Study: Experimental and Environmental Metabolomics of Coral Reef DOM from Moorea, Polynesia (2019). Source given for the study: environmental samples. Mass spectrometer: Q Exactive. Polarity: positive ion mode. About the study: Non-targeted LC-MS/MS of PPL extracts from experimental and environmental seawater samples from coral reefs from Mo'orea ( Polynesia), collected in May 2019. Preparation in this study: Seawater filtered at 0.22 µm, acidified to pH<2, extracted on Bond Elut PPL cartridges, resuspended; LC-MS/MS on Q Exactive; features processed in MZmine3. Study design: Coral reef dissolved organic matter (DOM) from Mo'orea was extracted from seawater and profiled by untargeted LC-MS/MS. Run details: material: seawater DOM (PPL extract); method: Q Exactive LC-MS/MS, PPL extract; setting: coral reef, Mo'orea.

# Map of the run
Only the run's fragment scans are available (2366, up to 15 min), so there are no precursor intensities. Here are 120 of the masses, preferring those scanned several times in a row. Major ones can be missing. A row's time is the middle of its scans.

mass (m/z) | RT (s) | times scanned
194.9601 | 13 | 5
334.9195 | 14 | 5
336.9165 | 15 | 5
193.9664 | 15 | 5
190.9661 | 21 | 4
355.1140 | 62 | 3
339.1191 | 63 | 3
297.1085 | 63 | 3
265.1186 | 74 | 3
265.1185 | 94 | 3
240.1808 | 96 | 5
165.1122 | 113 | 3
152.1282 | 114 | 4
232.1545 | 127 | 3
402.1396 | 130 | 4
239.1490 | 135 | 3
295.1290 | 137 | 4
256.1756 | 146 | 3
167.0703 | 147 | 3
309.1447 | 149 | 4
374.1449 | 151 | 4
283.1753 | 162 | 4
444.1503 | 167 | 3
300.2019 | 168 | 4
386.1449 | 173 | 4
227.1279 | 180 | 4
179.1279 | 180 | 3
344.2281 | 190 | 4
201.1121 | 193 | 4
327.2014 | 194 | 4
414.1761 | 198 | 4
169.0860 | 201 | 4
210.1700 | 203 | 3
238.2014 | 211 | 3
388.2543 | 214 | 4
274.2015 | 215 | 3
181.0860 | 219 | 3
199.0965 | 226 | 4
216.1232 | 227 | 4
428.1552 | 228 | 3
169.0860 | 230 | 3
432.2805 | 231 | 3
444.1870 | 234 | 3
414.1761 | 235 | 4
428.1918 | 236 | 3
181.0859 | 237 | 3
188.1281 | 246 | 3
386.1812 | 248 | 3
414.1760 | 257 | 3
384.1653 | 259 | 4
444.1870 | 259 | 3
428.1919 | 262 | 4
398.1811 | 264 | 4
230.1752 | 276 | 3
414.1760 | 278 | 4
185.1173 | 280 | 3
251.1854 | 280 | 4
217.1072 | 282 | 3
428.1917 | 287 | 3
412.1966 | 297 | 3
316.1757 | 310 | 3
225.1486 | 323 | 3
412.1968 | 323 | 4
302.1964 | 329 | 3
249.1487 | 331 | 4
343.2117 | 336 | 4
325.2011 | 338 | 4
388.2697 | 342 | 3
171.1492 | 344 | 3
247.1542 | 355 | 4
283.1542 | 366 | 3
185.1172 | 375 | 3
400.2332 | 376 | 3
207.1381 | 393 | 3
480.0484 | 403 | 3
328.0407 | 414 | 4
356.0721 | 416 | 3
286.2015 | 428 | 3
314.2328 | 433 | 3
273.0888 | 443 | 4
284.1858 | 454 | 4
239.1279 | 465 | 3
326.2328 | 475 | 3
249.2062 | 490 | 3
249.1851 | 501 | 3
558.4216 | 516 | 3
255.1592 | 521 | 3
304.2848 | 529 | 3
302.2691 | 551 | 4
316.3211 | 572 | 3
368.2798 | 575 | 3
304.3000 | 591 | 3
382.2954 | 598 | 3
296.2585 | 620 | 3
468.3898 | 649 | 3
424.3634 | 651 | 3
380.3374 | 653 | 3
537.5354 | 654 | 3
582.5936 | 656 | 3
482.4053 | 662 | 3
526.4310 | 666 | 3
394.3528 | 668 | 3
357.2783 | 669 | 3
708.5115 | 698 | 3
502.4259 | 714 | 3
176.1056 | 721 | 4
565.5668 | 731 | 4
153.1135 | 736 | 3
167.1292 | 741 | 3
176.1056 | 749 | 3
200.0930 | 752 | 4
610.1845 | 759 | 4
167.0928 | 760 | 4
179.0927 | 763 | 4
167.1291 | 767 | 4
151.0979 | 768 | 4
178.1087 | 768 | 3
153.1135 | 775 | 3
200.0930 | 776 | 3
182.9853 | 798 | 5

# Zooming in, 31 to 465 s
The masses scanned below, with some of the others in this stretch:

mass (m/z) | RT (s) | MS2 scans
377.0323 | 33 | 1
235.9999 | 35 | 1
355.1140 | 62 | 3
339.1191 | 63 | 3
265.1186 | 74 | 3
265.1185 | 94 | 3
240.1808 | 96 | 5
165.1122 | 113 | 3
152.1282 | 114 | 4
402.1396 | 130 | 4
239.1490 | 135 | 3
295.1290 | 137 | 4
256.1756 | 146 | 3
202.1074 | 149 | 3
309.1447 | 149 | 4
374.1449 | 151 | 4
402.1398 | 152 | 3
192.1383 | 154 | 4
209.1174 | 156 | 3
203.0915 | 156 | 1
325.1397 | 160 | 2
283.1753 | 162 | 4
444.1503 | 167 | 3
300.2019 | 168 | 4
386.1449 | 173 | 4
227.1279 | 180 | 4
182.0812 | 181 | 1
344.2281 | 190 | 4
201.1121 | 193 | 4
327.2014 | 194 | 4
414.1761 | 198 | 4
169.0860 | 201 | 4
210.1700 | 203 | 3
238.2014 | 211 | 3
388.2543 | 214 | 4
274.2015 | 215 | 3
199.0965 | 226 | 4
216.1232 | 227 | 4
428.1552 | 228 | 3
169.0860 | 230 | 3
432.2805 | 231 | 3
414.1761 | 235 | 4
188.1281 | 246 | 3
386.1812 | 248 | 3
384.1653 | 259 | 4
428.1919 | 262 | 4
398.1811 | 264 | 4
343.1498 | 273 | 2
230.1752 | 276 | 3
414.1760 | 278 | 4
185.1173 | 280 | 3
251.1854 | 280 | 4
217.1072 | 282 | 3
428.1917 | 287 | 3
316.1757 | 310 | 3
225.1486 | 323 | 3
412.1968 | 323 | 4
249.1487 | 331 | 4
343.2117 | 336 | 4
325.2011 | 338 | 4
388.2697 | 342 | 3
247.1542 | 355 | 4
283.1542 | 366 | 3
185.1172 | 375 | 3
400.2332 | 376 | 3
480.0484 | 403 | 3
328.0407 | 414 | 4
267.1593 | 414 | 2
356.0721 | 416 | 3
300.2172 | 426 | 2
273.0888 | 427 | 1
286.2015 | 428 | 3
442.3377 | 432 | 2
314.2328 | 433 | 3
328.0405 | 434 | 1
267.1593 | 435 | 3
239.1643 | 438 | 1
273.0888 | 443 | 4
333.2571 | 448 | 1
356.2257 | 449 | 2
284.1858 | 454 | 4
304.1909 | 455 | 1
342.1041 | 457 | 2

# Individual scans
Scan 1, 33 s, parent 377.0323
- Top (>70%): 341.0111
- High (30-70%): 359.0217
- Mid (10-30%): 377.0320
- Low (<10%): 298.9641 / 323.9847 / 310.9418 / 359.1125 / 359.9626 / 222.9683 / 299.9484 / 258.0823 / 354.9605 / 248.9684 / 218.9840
Mass differences fit H2O to 359.0217, 2 H2O to 341.0111. Formula: undetermined. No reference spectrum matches.

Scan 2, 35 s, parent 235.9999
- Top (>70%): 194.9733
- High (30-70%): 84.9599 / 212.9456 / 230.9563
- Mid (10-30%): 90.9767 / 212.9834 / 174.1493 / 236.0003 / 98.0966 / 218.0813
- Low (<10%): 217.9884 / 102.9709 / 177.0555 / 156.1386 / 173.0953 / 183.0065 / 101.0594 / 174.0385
Formula: undetermined. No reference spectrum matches.

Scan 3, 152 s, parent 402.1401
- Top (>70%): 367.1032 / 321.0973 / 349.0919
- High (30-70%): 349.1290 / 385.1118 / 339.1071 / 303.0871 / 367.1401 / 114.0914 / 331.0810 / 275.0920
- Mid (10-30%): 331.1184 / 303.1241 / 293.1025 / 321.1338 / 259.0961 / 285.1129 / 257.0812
Ion formula C17H24NO10+; adduct and structure open. Estimated probability 0.99.
Fragment ions:
  367.1032 C17H19O9+ loss of H2O + NH3
  349.0919 C17H17O8+ loss of 2 H2O + NH3
  339.1071 C16H19O8+ loss of CH5NO2
  331.0810 C17H15O7+
  321.0973 C16H17O7+
  303.0871 C16H15O6+
  293.1025 C15H17O6+
  275.0920 C15H15O5+
  259.0961 C15H15O4+
  257.0812 C15H13O4+

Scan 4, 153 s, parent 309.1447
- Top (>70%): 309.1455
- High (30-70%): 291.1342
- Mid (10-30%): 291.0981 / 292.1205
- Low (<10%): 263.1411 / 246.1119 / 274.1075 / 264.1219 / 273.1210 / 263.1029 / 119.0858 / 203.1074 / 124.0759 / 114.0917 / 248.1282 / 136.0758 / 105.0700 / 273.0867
Ion formula C15H21N2O5+; adduct and structure open. Estimated probability 0.99.
Fragment ions:
  309.1455 C15H21N2O5+ precursor
  291.1342 C15H19N2O4+ loss of H2O
  274.1075 C15H16NO4+ loss of H2O + NH3
  263.1029 C13H15N2O4+ loss of C2H6O
  248.1282 C14H18NO3+ loss of CH3NO2
  246.1119 C14H16NO3+ loss of CH5NO2
  203.1074 C13H15O2+
  136.0758 C8H10NO+
  124.0759 C7H10NO+
  119.0858 C9H11+
  114.0917 C6H12NO+
  105.0700 C8H9+

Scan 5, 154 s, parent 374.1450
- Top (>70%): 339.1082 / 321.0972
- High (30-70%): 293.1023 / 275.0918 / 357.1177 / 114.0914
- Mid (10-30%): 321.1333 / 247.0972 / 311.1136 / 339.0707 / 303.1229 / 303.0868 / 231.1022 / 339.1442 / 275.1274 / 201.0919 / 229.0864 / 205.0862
Ion formula C16H24NO9+; adduct and structure open. Estimated probability 1.00.
Fragment ions:
  357.1177 C16H21O9+ loss of NH3
  339.1082 C16H19O8+ loss of H2O + NH3
  321.0972 C16H17O7+ loss of 2 H2O + NH3
  311.1136 C15H19O7+ loss of CH5NO2
  303.0868 C16H15O6+
  293.1023 C15H17O6+
  275.0918 C15H15O5+
  247.0972 C14H15O4+
  231.1022 C14H15O3+
  229.0864 C14H13O3+
  205.0862 C12H13O3+
  201.0919 C13H13O2+

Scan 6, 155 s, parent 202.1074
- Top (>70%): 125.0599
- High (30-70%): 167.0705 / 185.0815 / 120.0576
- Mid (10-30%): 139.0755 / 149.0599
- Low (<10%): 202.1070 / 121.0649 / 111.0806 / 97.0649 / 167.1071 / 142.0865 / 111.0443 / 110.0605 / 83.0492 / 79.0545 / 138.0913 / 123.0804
Ion formula C9H16NO4+; adduct and structure open. Estimated probability 1.00.
Fragment ions:
  202.1070 C9H16NO4+ precursor
  185.0815 C9H13O4+ loss of NH3
  167.0705 C9H11O3+ loss of H2O + NH3
  149.0599 C9H9O2+ loss of 2 H2O + NH3
  139.0755 C8H11O2+ loss of CH5NO2
  125.0599 C7H9O2+ loss of C2H7NO2
  121.0649 C8H9O+
  120.0576 C8H8O+•
  111.0806 C7H11O+ loss of C2H5NO3
  97.0649 C6H9O+

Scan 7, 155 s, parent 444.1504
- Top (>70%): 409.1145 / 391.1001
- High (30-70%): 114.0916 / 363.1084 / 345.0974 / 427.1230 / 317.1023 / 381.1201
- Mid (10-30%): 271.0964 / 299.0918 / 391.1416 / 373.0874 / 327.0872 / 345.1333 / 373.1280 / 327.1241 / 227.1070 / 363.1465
Ion formula C19H26NO11+; adduct and structure open. Estimated probability 1.00.
Fragment ions:
  427.1230 C19H23O11+ loss of NH3
  409.1145 C19H21O10+ loss of H2O + NH3
  363.1084 C18H19O8+
  345.0974 C18H17O7+
  327.0872 C18H15O6+
  317.1023 C17H17O6+
  299.0918 C17H15O5+
  271.0964 C16H15O4+
  227.1070 C15H15O2+

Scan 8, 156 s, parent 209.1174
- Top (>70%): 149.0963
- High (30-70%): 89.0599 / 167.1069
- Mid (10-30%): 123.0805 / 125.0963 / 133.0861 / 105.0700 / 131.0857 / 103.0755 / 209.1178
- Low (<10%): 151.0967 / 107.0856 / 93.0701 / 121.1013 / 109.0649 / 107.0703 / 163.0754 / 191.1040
Ion formula C12H17O3+; adduct and structure open. Estimated probability 1.00.
Fragment ions:
  209.1178 C12H17O3+ precursor
  167.1069 C10H15O2+ loss of C2H2O
  149.0963 C10H13O+ loss of C2H4O2
  131.0857 C10H11+ loss of C2H6O3
  125.0963 C8H13O+ loss of C4H4O2
  123.0805 C8H11O+ loss of C4H6O2
  121.1013 C9H13+ loss of C3H4O3
  107.0856 C8H11+
  105.0700 C8H9+
  103.0755 C5H11O2+
  93.0701 C7H9+

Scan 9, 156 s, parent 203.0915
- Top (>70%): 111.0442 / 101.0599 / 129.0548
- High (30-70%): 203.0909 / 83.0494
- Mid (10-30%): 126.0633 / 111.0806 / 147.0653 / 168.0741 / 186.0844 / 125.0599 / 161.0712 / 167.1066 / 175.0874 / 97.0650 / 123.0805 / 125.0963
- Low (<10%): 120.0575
Ion formula C9H15O5+; adduct and structure open. Estimated probability 1.00.
Possible structures (probability):
  6-(2,3-dihydroxypropoxy)-6-oxohexanoic acid, O=C(O)CCCCC(=O)OCC(O)CO as [M+H-H2O]+ (0.09)
  6-(oxiran-2-ylmethoxy)-6-oxohexanoic acid, O=C(O)CCCCC(=O)OCC1CO1 as [M+H]+ (0.03)
  O=C1CCCCC(=O)OCC(O)CO1 as [M+H]+ (in silico) (0.03)
  other (0.85)
Fragment ions:
  203.0909 C9H15O5+ precursor
  147.0653 C6H11O4+ loss of C3H4O
  129.0548 C6H9O3+ loss of C3H6O2
  125.0963 C8H13O+ loss of CH2O4
  125.0599 C7H9O2+ loss of C2H6O3
  123.0805 C8H11O+ loss of CH4O4
  111.0806 C7H11O+ loss of C2H4O4
  111.0442 C6H7O2+ loss of C3H8O3
  101.0599 C5H9O2+
  97.0650 C6H9O+
  83.0494 C5H7O+

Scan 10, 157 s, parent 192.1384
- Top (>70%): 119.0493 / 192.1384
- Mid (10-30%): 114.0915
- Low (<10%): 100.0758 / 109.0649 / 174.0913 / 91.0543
DEET, C12H17NO, [M+H]+, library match (level 2). SMILES c1c(C)cccc1C(=O)N(CC)CC. Belongs to Benzene and substituted derivatives.
Fragment ions:
  192.1384 C12H18NO+ precursor
  119.0493 C8H7O+ loss of C4H11N
  109.0649 C7H9O+ loss of C5H9N
  100.0758 C5H10NO+ loss of C7H8
  91.0543 C7H7+

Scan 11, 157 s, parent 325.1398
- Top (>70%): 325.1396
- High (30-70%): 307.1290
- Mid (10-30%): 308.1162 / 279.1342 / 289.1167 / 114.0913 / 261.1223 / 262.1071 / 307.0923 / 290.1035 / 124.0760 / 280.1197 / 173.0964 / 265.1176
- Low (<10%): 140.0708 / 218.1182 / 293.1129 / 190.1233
Ion formula C15H21N2O6+; adduct and structure open. Estimated probability 0.99.
Fragment ions:
  325.1396 C15H21N2O6+ precursor
  307.1290 C15H19N2O5+ loss of H2O
  293.1129 C14H17N2O5+ loss of CH4O
  290.1035 C15H16NO5+ loss of H2O + NH3
  279.1342 C14H19N2O4+ loss of CH2O2
  265.1176 C13H17N2O4+ loss of C2H4O2
  262.1071 C14H16NO4+ loss of CH5NO2
  218.1182 C13H16NO2+
  190.1233 C12H16NO+
  173.0964 C12H13O+
  140.0708 C7H10NO2+
  124.0760 C7H10NO+
  114.0913 C6H12NO+

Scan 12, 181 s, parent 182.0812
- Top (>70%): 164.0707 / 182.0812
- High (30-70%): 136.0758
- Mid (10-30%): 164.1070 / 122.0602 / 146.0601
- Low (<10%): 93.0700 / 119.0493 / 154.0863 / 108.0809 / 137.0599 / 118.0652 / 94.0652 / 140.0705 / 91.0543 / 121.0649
Ion formula C9H12NO3+; adduct and structure open. Estimated probability 0.99.
Fragment ions:
  182.0812 C9H12NO3+ precursor
  164.0707 C9H10NO2+ loss of H2O
  154.0863 C8H12NO2+ loss of CO
  146.0601 C9H8NO+ loss of 2 H2O
  137.0599 C8H9O2+ loss of CH3NO
  136.0758 C8H10NO+ loss of CH2O2
  122.0602 C7H8NO+ loss of C2H4O2
  119.0493 C8H7O+ loss of CH5NO2
  108.0809 C7H10N+ loss of C2H2O3
  93.0700 C7H9+ loss of C2H3NO3

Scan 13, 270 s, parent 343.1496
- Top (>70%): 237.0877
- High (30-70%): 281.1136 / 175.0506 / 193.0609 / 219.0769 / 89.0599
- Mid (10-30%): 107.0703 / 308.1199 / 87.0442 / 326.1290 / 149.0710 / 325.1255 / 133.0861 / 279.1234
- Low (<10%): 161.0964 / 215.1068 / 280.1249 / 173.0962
Likely formula C15H22N2O7 ([M+H]+, ion C15H23N2O7+). Estimated probability 0.96. Likely class: Benzene and substituted derivatives.
Fragment ions:
  281.1136 C13H17N2O5+ loss of C2H6O2
  237.0877 C11H13N2O4+
  215.1068 C14H15O2+
  193.0609 C9H9N2O3+
  175.0506 C9H7N2O2+
  173.0962 C12H13O+
  161.0964 C11H13O+
  149.0710 C8H9N2O+
  133.0861 C6H13O3+
  107.0703 C4H11O3+
  89.0599 C4H9O2+
  87.0442 C4H7O2+

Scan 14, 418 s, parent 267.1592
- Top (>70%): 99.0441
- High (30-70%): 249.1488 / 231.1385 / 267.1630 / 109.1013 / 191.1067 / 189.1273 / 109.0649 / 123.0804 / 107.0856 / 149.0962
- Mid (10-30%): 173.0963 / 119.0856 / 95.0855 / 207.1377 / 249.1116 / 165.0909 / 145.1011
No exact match. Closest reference: 7-methylidene-10-oxo-4-propan-2-ylundec-5-enoic acid, C=C(C=CC(CCC(=O)O)C(C)C)CCC(C)=O ([M+H]+ 253.1798), shifted by +13.9793 (+O -H2). Ion C15H23O4+, neutral C15H22O4. The link is tentative.
Fragment ions:
  249.1488 C15H21O3+ loss of H2O
  231.1385 C15H19O2+ loss of 2 H2O
  207.1377 C13H19O2+ loss of C2H4O2
  191.1067 C12H15O2+ loss of C3H8O2
  189.1273 C13H17O+ loss of C2H6O3
  173.0963 C12H13O+
  165.0909 C10H13O2+
  149.0962 C10H13O+
  123.0804 C8H11O+
  119.0856 C9H11+
  109.1013 C8H13+
  109.0649 C7H9O+
  107.0856 C8H11+
  99.0441 C5H7O2+
  95.0855 C7H11+

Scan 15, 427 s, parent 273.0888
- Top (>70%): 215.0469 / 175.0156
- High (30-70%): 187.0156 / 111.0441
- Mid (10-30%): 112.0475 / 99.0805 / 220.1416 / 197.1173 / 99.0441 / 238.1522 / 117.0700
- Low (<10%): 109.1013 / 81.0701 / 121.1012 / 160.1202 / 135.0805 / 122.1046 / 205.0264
Tentative composition C12H18O5P+. Estimated probability 0.78.
Fragment ions:
  215.0469 C9H12O4P+ loss of C3H6O
  205.0264 C7H10O5P+ loss of C5H8
  187.0156 C7H8O4P+ loss of C5H10O
  175.0156 C6H8O4P+ loss of C6H10O
  135.0805 C9H11O+
  121.1012 C9H13+
  117.0700 C9H9+
  111.0441 C6H7O2+
  109.1013 C8H13+
  99.0805 C6H11O+
  99.0441 C5H7O2+
  81.0701 C6H9+

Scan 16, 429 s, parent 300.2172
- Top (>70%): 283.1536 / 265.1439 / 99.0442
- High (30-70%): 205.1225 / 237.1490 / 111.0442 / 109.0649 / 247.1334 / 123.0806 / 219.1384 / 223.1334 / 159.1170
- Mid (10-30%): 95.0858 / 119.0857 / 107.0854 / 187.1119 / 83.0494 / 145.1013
Tentative composition C16H30NO4+. A better scan would help confirm this. Estimated probability 0.70.
Fragment ions:
  237.1490 C14H21O3+
  223.1334 C13H19O3+
  219.1384 C14H19O2+
  205.1225 C13H17O2+
  187.1119 C13H15O+
  159.1170 C12H15+
  145.1013 C11H13+
  123.0806 C8H11O+
  119.0857 C9H11+
  111.0442 C6H7O2+
  109.0649 C7H9O+
  107.0854 C8H11+
  99.0442 C5H7O2+
  95.0858 C7H11+
  83.0494 C5H7O+

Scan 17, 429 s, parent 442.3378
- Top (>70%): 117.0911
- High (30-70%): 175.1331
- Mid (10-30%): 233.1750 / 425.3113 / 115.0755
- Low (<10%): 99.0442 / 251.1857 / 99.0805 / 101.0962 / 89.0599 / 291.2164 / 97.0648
[M+NH4]+ of C21H44O8, probably PPG (7), CC(O)COC(C)COC(C)COC(C)COC(C)COC(C)COC(C)CO. Estimated probability 0.76. Likely class: Organooxygen compounds.
Possible structures for C21H44O8 [M+NH4]+ (probability):
  PPG (7), CC(O)COC(C)COC(C)COC(C)COC(C)COC(C)COC(C)CO (0.76)
  CC(O)COCC(C)OCC(C)OCC(C)OCC(C)OCC(C)OCC(C)O (0.04)
  other (0.20)
Fragment ions:
  425.3113 C21H45O8+ loss of NH3
  251.1857 C12H27O5+
  233.1750 C12H25O4+
  175.1331 C9H19O3+
  117.0911 C6H13O2+
  115.0755 C6H11O2+
  99.0805 C6H11O+
  99.0442 C5H7O2+

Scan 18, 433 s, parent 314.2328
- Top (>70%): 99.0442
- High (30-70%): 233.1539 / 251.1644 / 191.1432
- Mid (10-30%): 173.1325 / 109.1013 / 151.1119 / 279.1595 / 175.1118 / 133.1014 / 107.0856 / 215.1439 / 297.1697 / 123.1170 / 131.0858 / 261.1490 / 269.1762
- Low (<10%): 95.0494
Likely formula C17H28O4 ([M+NH4]+, ion C17H32NO4+). Estimated probability 0.81.
Fragment ions:
  251.1644 C15H23O3+
  233.1539 C15H21O2+
  215.1439 C15H19O+
  151.1119 C10H15O+
  133.1014 C10H13+
  131.0858 C10H11+
  123.1170 C9H15+
  109.1013 C8H13+
  107.0856 C8H11+
  99.0442 C5H7O2+
  95.0494 C6H7O+

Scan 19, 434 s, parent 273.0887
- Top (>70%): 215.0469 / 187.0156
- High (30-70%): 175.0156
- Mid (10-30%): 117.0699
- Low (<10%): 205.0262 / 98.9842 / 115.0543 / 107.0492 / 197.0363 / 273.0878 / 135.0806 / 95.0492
Tentative composition C12H18O5P+. Estimated probability 0.78.
Fragment ions:
  273.0878 C12H18O5P+ precursor
  215.0469 C9H12O4P+ loss of C3H6O
  205.0262 C7H10O5P+ loss of C5H8
  187.0156 C7H8O4P+ loss of C5H10O
  175.0156 C6H8O4P+ loss of C6H10O
  117.0699 C9H9+
  115.0543 C9H7+
  107.0492 C7H7O+
  98.9842 H4O4P+

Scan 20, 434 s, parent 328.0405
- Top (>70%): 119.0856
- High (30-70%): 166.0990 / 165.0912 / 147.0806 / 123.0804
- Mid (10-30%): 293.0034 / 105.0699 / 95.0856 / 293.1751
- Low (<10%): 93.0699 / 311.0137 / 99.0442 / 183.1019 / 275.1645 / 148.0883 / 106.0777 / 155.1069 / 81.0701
Mass differences fit H2O + NH3 to 293.0034. By mass alone: 123.0804 C8H11O+, 119.0856 C9H11+, 105.0699 C8H9+, 99.0442 C5H7O2+, 95.0856 C7H11+, 93.0699 C7H9+, 81.0701 C6H9+. Candidate ion formulas, none certain: C14H15ClNO4S+, score 0.37. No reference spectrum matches.

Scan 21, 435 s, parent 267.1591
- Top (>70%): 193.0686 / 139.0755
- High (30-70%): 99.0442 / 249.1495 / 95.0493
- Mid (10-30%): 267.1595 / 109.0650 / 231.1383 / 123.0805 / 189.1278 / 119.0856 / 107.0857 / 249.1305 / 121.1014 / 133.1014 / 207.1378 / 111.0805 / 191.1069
Ion formula C15H23O4+; adduct and structure open. Estimated probability 1.00.
Fragment ions:
  267.1595 C15H23O4+ precursor
  249.1495 C15H21O3+ loss of H2O
  231.1383 C15H19O2+ loss of 2 H2O
  207.1378 C13H19O2+ loss of C2H4O2
  191.1069 C12H15O2+ loss of C3H8O2
  189.1278 C13H17O+ loss of C2H6O3
  139.0755 C8H11O2+
  133.1014 C10H13+
  123.0805 C8H11O+
  121.1014 C9H13+
  119.0856 C9H11+
  111.0805 C7H11O+
  109.0650 C7H9O+
  107.0857 C8H11+
  99.0442 C5H7O2+
  95.0493 C6H7O+

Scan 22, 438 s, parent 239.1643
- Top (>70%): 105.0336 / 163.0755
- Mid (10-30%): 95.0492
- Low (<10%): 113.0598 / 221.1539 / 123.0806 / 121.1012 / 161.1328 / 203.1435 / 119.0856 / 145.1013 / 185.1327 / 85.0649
Likely formula C14H22O3 ([M+H]+, ion C14H23O3+). Estimated probability 0.85.
Fragment ions:
  221.1539 C14H21O2+ loss of H2O
  113.0598 C6H9O2+
  105.0336 C7H5O+
  95.0492 C6H7O+

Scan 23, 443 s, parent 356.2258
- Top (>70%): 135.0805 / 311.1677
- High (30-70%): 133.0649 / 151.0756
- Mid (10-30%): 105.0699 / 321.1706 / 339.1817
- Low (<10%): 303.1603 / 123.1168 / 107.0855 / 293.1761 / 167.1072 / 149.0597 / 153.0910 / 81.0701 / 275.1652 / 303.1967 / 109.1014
Mass differences fit C2H7N to 311.1677. Candidate ion formulas, none certain: C19H34NO3S+, score 0.53. If right, neutral C19H33NO3S, [M+H]+. Under C19H34NO3S+: peaks explained: 311.1677 C17H27O3S+, 167.1072 C10H15O2+, 153.0910 C9H13O2+, 151.0756 C9H11O2+, 149.0597 C9H9O2+, 135.0805 C9H11O+, 133.0649 C9H9O+, 123.1168 C9H15+, 109.1014 C8H13+, 107.0855 C8H11+, 105.0699 C8H9+, 81.0701 C6H9+. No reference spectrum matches.

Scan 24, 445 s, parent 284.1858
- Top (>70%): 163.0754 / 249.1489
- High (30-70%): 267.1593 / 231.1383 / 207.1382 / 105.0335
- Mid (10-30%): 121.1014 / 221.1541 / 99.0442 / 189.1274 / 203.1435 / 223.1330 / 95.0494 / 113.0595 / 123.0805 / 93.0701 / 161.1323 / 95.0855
Likely formula C15H22O4 ([M+NH4]+, ion C15H26NO4+). Estimated probability 0.98.
Fragment ions:
  267.1593 C15H23O4+ loss of NH3
  249.1489 C15H21O3+ loss of H2O + NH3
  231.1383 C15H19O2+ loss of 2 H2O + NH3
  223.1330 C13H19O3+ loss of C2H7NO
  221.1541 C14H21O2+ loss of CH5NO2
  207.1382 C13H19O2+ loss of C2H7NO2
  203.1435 C14H19O+
  189.1274 C13H17O+
  161.1323 C12H17+
  123.0805 C8H11O+
  121.1014 C9H13+
  113.0595 C6H9O2+
  105.0335 C7H5O+
  99.0442 C5H7O2+
  95.0855 C7H11+
  95.0494 C6H7O+
  93.0701 C7H9+

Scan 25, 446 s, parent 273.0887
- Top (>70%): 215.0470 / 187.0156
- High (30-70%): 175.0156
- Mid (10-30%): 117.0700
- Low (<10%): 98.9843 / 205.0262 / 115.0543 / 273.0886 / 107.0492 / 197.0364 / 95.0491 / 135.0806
Tentative composition C12H18O5P+. Estimated probability 0.78.
Fragment ions:
  273.0886 C12H18O5P+ precursor
  215.0470 C9H12O4P+ loss of C3H6O
  205.0262 C7H10O5P+ loss of C5H8
  197.0364 C9H10O3P+ loss of C3H8O2
  187.0156 C7H8O4P+ loss of C5H10O
  175.0156 C6H8O4P+ loss of C6H10O
  117.0700 C9H9+
  115.0543 C9H7+
  107.0492 C7H7O+
  98.9843 H4O4P+

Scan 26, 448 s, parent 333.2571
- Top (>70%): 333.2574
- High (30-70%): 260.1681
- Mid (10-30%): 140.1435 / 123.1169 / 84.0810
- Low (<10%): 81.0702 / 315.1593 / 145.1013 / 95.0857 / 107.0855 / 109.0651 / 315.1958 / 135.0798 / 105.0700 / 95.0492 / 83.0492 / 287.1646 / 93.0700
By mass alone: 145.1013 C11H13+, 140.1435 C9H18N+, 123.1169 C9H15+, 109.0651 C7H9O+, 107.0855 C8H11+, 105.0700 C8H9+, 95.0857 C7H11+, 95.0492 C6H7O+, 84.0810 C5H10N+, 83.0492 C5H7O+, 81.0702 C6H9+. Possible markers: 84.0810 (lysine or pipecolate immonium). Formula: undetermined. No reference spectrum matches.

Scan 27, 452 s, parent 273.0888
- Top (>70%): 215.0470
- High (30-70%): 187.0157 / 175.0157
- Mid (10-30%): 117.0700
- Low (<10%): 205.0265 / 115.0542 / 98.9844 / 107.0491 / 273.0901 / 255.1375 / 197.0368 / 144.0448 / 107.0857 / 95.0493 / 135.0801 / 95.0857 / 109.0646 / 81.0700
Tentative composition C12H18O5P+. Estimated probability 0.78.
Fragment ions:
  273.0901 C12H18O5P+ precursor
  215.0470 C9H12O4P+ loss of C3H6O
  205.0265 C7H10O5P+ loss of C5H8
  187.0157 C7H8O4P+ loss of C5H10O
  175.0157 C6H8O4P+ loss of C6H10O
  117.0700 C9H9+
  115.0542 C9H7+
  107.0491 C7H7O+
  98.9844 H4O4P+

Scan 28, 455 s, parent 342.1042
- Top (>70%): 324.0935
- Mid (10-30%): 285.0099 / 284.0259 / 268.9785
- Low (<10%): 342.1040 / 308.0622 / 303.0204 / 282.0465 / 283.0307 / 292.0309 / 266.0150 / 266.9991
Mass differences fit H2O to 324.0935. Candidate ion formulas, none certain: C12H24NO6S2+, score 0.09. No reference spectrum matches.

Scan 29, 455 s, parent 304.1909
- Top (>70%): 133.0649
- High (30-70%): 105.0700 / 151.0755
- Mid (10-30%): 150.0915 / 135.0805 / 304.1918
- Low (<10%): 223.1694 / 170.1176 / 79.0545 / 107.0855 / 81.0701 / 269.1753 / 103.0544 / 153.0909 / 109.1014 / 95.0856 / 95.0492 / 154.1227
Ion formula C18H26NO3+; adduct and structure open. Estimated probability 1.00.
Fragment ions:
  304.1918 C18H26NO3+ precursor
  223.1694 C14H23O2+ loss of C4H3NO
  170.1176 C9H16NO2+
  153.0909 C9H13O2+
  151.0755 C9H11O2+
  150.0915 C9H12NO+
  135.0805 C9H11O+
  133.0649 C9H9O+
  107.0855 C8H11+
  105.0700 C8H9+
  103.0544 C8H7+
  81.0701 C6H9+
  79.0545 C6H7+

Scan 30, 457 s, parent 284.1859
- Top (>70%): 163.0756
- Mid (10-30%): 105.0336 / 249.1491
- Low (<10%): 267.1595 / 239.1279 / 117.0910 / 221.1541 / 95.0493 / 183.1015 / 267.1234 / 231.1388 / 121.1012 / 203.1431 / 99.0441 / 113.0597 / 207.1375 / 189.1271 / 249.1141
Likely formula C15H22O4 ([M+NH4]+, ion C15H26NO4+). Some main peaks are unassigned, so the spectrum may be mixed.

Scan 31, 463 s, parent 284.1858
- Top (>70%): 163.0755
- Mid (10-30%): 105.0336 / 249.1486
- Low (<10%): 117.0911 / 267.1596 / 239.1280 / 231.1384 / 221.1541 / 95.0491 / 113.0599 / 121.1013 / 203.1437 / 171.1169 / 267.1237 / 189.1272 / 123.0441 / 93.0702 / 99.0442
Likely formula C15H22O4 ([M+NH4]+, ion C15H26NO4+). Some main peaks are unassigned, so the spectrum may be mixed.

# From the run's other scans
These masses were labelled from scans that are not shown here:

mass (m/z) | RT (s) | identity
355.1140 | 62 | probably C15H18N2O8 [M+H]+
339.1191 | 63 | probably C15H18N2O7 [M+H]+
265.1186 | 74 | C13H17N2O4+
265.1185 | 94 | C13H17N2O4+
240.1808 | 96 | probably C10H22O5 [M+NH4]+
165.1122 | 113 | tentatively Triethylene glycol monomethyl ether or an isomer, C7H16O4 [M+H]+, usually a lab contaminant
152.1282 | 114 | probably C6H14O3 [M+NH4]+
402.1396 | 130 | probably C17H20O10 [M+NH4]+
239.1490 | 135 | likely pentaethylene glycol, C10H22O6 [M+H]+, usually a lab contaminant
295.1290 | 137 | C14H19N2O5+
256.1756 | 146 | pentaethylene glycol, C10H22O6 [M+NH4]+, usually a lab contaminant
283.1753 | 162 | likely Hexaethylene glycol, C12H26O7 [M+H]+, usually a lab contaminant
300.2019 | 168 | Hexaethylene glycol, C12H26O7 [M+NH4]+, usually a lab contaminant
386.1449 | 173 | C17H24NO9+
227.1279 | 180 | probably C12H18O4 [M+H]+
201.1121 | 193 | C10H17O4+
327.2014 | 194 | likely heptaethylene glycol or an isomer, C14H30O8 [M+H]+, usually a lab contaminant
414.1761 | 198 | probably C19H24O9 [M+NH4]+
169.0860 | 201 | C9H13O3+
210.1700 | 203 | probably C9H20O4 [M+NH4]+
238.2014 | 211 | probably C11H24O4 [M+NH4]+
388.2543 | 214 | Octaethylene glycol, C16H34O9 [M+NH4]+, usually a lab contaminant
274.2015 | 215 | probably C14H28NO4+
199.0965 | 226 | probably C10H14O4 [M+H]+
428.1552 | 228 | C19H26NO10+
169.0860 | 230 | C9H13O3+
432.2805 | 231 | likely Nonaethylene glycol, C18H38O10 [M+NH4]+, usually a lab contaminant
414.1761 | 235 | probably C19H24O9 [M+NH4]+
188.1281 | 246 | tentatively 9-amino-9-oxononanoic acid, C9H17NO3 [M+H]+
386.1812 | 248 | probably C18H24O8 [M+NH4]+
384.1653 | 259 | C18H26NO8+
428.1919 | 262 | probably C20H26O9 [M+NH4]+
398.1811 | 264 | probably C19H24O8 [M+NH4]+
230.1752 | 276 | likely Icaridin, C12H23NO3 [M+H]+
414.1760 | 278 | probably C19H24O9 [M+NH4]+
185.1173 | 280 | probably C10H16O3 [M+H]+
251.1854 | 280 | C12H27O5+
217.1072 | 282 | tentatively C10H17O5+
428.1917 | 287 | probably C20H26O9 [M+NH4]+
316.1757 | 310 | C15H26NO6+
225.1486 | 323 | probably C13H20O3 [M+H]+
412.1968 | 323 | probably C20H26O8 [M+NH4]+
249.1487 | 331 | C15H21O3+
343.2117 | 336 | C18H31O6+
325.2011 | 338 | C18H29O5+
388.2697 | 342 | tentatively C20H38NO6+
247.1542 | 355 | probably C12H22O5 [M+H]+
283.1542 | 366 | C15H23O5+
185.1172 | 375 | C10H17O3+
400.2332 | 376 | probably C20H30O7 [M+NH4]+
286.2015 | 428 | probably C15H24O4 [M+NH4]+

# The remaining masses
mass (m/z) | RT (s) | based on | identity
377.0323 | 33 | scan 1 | unassigned
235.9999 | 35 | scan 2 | unassigned
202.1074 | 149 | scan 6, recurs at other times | C9H16NO4+ (perhaps background, or a peak's tail)
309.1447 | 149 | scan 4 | C15H21N2O5+
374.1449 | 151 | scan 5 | C16H24NO9+
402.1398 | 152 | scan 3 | C17H24NO10+
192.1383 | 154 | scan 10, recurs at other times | putatively DEET, C12H17NO [M+H]+ (perhaps background, or a peak's tail)
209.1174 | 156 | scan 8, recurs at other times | C12H17O3+ (perhaps background, or a peak's tail)
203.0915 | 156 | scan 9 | C9H15O5+
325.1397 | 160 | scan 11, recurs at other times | C15H21N2O6+ (perhaps background, or a peak's tail)
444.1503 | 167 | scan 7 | C19H26NO11+
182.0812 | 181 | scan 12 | C9H12NO3+
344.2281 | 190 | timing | probably [M+NH4]+ of the molecule that gives 327.2014 (likely heptaethylene glycol or an isomer), usually a lab contaminant
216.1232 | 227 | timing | probably [M+NH4]+ of the molecule that gives 199.0965 (C10H14O4)
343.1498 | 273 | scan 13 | probably C15H22N2O7 [M+H]+
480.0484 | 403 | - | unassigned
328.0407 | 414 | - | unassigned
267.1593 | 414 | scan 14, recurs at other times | probably C15H22O4 [M+H]+ (perhaps background, or a peak's tail)
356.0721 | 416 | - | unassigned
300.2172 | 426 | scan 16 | tentatively C16H30NO4+
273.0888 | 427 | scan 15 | tentatively C12H18O5P+
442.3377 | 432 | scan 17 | likely PPG (7), C21H44O8 [M+NH4]+, usually a lab contaminant
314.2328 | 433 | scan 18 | probably C17H28O4 [M+NH4]+
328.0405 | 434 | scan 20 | unassigned
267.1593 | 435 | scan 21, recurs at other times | C15H23O4+ (perhaps background, or a peak's tail)
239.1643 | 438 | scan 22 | probably C14H22O3 [M+H]+
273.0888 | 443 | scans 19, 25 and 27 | tentatively C12H18O5P+
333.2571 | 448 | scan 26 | unassigned
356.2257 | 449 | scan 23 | unassigned
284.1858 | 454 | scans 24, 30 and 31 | probably C15H22O4 [M+NH4]+
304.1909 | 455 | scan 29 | C18H26NO3+
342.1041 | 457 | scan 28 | unassigned

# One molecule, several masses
- At 194 s, 2 masses probably come from one molecule, likely heptaethylene glycol or an isomer (C14H30O8), usually a lab contaminant: 327.2014 [M+H]+ and 344.2281 [M+NH4]+.
- At 226 s, 2 masses probably come from one molecule, C10H14O4: 199.0965 [M+H]+ and 216.1232 [M+NH4]+.